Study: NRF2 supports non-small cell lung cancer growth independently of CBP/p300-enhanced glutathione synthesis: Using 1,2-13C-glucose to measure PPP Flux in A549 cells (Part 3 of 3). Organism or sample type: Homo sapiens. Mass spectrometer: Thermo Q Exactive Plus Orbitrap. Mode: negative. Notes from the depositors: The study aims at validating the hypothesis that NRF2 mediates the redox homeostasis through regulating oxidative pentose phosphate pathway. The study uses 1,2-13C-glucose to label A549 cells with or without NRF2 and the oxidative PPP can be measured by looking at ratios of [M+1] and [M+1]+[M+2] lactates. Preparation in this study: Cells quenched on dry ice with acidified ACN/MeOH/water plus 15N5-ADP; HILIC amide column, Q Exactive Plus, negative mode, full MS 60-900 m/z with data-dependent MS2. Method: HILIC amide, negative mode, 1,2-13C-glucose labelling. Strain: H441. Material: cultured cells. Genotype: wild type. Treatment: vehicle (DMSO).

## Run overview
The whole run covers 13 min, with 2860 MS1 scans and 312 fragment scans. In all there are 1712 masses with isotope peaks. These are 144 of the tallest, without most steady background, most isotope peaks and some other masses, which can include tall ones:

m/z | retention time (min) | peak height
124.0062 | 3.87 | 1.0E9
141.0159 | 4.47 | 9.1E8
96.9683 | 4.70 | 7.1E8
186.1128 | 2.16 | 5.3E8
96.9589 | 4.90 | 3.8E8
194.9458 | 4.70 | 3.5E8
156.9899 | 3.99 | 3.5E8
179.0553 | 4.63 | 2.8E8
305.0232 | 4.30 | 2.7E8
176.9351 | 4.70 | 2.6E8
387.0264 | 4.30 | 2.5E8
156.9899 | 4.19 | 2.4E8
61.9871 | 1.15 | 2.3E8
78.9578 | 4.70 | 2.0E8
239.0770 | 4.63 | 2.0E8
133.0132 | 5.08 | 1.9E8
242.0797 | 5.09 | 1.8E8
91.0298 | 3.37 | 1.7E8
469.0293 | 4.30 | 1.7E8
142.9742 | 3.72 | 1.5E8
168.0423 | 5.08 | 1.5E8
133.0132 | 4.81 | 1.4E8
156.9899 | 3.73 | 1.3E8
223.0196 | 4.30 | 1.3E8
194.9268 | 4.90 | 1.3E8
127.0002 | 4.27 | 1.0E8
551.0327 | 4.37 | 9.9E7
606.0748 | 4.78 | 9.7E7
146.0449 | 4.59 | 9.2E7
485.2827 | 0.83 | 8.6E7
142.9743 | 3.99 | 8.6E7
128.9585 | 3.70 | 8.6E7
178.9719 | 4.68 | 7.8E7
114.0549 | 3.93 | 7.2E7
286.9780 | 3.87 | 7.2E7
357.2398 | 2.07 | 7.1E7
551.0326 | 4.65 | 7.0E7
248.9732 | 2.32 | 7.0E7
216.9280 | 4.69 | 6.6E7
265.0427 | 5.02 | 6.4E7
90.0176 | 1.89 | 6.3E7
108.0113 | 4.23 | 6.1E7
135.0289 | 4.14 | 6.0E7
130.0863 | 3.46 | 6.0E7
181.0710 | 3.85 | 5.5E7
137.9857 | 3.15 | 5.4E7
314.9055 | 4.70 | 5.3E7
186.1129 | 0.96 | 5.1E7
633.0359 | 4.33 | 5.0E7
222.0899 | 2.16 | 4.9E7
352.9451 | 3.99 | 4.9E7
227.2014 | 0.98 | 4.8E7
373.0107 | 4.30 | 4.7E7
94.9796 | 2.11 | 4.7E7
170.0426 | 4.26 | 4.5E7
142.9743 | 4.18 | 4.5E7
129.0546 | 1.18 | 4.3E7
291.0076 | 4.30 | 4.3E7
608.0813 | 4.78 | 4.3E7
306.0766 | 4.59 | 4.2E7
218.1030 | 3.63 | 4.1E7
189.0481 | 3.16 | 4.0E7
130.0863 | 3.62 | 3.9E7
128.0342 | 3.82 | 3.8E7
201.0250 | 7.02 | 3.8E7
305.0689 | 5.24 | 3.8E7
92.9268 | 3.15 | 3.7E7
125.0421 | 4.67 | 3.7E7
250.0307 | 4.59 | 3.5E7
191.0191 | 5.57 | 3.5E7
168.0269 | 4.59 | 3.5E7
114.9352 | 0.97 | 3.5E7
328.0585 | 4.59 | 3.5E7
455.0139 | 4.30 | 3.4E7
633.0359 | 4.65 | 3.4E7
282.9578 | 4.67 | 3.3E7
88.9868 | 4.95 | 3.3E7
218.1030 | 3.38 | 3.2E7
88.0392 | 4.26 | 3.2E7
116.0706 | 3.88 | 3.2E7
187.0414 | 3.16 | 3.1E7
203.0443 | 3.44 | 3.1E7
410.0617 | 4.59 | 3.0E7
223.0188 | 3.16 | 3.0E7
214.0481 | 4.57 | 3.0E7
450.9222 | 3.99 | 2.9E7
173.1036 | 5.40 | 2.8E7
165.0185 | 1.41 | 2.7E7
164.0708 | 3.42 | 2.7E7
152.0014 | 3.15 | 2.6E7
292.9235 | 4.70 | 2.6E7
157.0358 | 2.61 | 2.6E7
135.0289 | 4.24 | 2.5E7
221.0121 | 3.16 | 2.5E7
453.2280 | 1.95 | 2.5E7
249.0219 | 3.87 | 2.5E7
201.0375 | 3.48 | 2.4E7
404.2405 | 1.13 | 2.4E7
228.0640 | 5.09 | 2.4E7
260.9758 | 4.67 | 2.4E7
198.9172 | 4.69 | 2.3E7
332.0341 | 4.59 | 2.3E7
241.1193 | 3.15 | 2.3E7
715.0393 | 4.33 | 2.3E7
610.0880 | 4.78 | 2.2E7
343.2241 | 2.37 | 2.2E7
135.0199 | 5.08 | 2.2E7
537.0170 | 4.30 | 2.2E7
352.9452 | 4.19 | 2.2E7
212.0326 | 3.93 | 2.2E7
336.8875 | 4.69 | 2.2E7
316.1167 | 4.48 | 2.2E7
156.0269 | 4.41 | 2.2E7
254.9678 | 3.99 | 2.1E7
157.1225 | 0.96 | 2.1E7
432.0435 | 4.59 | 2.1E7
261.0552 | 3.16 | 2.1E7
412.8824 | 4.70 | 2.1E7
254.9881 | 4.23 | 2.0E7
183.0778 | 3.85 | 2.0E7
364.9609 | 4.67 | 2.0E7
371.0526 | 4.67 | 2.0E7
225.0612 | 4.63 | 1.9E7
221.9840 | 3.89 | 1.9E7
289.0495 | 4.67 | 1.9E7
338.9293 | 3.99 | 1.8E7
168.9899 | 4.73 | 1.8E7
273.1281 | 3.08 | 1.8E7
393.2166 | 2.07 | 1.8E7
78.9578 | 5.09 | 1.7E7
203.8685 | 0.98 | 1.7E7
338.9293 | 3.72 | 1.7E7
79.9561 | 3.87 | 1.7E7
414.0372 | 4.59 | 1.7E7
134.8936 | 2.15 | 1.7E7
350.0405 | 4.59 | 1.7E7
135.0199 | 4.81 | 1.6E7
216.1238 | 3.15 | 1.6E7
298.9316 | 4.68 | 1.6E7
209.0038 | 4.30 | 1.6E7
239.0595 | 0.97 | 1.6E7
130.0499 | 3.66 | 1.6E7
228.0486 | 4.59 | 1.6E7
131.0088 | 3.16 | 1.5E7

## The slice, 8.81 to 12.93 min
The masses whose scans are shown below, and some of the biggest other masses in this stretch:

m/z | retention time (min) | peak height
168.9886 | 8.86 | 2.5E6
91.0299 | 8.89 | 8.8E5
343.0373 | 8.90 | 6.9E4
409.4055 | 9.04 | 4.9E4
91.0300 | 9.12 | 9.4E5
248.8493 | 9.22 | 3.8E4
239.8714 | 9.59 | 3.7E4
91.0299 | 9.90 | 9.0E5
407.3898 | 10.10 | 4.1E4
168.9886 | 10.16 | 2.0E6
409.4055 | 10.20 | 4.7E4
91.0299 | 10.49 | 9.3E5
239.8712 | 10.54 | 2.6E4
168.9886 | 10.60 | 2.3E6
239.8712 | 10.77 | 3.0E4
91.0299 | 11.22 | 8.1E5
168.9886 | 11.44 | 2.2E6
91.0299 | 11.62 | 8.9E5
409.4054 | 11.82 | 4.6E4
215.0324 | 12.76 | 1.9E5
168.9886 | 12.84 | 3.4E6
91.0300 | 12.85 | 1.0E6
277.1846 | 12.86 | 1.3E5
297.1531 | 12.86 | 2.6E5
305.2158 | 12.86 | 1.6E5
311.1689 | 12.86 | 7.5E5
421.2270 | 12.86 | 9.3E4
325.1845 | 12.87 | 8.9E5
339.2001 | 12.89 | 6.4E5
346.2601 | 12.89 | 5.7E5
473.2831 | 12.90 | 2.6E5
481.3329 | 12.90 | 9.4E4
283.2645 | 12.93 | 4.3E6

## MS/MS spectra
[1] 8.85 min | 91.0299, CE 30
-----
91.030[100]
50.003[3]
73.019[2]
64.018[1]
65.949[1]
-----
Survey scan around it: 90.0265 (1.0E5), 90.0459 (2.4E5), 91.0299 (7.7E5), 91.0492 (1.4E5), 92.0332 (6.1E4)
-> Likely formula C5H4N2 ([M-H]-, ion C5H3N2-). This scan alone may not settle the call. (p = 0.92).
Peak assignments: 91.030: precursor; 64.018: C4H2N- loss of HCN; 50.003: C3N- loss of C2H3N
Chance of each structure for C5H4N2 [M-H]-: Pyrrole-2-carbonitrile, N#Cc1ccc[nH]1 (0.31); 1H-pyrrole-3-carbonitrile, N#Cc1cc[nH]c1 (0.05); pent-2-enedinitrile, N#CC=CCC#N (0.03); none of these (0.61)

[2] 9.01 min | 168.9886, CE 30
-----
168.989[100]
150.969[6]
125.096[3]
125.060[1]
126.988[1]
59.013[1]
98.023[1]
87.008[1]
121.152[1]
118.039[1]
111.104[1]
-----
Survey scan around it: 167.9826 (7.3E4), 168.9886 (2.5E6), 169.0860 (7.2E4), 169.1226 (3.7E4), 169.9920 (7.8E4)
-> Reads as inorganic or metal-containing ion. This scan alone may not settle the call. (p = 0.78)

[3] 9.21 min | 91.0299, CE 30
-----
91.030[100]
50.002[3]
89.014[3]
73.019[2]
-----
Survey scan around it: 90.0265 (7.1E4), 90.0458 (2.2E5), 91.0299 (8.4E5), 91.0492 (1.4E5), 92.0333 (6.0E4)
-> Best ion formula, uncertain: C5H3N2-. This scan alone may not settle the call.

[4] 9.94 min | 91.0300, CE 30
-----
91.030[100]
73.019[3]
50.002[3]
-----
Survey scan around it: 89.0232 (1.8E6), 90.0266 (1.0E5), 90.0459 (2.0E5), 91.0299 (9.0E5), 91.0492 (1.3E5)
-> Composition C5H3N2-; not identified further. This scan alone may not settle the call.

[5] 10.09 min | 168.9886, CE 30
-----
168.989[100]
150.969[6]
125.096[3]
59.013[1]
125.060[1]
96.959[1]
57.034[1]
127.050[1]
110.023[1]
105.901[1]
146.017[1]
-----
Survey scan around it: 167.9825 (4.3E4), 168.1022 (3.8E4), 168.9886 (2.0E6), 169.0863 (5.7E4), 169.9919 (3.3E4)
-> Reads as inorganic or metal-containing ion. This scan alone may not settle the call. (p = 0.78)

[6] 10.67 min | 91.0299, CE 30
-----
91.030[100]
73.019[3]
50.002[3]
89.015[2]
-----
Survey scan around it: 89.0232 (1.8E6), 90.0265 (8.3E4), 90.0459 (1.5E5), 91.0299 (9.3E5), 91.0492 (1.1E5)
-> Best ion formula, uncertain: C5H3N2-. This scan alone may not settle the call.

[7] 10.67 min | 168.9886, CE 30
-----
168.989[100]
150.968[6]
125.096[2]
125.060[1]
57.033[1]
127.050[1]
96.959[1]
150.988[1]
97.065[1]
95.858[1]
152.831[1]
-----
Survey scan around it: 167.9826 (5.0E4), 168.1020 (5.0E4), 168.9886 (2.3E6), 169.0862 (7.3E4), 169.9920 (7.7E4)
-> Reads as inorganic or metal-containing ion. This scan alone may not settle the call. (p = 0.78)

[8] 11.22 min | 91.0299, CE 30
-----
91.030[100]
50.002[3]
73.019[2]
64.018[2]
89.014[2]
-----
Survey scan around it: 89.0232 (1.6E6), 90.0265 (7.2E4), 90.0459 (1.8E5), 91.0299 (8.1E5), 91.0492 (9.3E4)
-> Best ion formula, uncertain: C5H3N2-. (p = 0.68).
Peak assignments: 91.030: precursor; 64.018: C4H2N- loss of HCN; 50.002: C3N- loss of C2H3N
Chance of each structure for C5H4N2 [M-H]-: Pyrrole-2-carbonitrile, N#Cc1ccc[nH]1 (0.26); pent-2-enedinitrile, N#CC=CCC#N (0.06); 1H-pyrrole-3-carbonitrile, N#Cc1cc[nH]c1 (0.05); none of these (0.63)

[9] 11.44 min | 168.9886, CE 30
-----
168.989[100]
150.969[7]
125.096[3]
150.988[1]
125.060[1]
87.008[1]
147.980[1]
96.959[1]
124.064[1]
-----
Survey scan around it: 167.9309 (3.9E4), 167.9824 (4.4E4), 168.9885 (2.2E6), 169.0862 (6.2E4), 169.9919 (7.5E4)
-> Reads as inorganic or metal-containing ion. This scan alone may not settle the call. (p = 0.78)

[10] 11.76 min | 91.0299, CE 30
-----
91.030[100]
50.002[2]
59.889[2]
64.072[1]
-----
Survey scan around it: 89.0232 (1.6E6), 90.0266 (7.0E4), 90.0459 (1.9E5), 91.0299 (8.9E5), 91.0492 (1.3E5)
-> Best ion formula, uncertain: C5H3N2-. This scan alone may not settle the call.

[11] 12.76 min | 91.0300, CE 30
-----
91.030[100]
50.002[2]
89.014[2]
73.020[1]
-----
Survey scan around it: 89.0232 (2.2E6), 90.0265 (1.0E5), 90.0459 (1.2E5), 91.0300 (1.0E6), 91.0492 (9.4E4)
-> Best ion formula, uncertain: C5H3N2-. This scan alone may not settle the call.

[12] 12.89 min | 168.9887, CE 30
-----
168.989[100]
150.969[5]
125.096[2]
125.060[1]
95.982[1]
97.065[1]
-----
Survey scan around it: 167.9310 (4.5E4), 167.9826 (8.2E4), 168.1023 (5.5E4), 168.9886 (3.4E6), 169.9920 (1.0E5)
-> Reads as inorganic or metal-containing ion. (p = 0.80)

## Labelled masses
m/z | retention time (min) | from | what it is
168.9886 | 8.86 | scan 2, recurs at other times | probably an inorganic or metal-containing ion (perhaps background, or a peak's tail)
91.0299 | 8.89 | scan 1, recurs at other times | probably C5H4N2 [M-H]- (perhaps background, or a peak's tail)
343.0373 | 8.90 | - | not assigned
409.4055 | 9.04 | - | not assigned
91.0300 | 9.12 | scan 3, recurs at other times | tentatively C5H3N2- (perhaps background, or a peak's tail)
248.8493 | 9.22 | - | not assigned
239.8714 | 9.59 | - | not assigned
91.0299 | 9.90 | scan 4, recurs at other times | probably C5H3N2- (perhaps background, or a peak's tail)
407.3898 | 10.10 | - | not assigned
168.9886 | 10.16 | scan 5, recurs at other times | probably an inorganic or metal-containing ion (perhaps background, or a peak's tail)
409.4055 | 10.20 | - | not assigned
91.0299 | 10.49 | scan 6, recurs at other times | tentatively C5H3N2- (perhaps background, or a peak's tail)
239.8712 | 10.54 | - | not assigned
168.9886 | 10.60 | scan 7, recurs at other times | probably an inorganic or metal-containing ion (perhaps background, or a peak's tail)
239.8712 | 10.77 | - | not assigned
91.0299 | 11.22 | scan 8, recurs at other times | tentatively C5H3N2- (perhaps background, or a peak's tail)
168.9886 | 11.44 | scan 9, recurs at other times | probably an inorganic or metal-containing ion (perhaps background, or a peak's tail)
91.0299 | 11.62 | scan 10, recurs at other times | tentatively C5H3N2- (perhaps background, or a peak's tail)
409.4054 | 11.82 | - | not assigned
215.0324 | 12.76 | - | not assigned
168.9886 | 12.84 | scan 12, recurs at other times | probably an inorganic or metal-containing ion (perhaps background, or a peak's tail)
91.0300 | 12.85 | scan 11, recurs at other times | tentatively C5H3N2- (perhaps background, or a peak's tail)
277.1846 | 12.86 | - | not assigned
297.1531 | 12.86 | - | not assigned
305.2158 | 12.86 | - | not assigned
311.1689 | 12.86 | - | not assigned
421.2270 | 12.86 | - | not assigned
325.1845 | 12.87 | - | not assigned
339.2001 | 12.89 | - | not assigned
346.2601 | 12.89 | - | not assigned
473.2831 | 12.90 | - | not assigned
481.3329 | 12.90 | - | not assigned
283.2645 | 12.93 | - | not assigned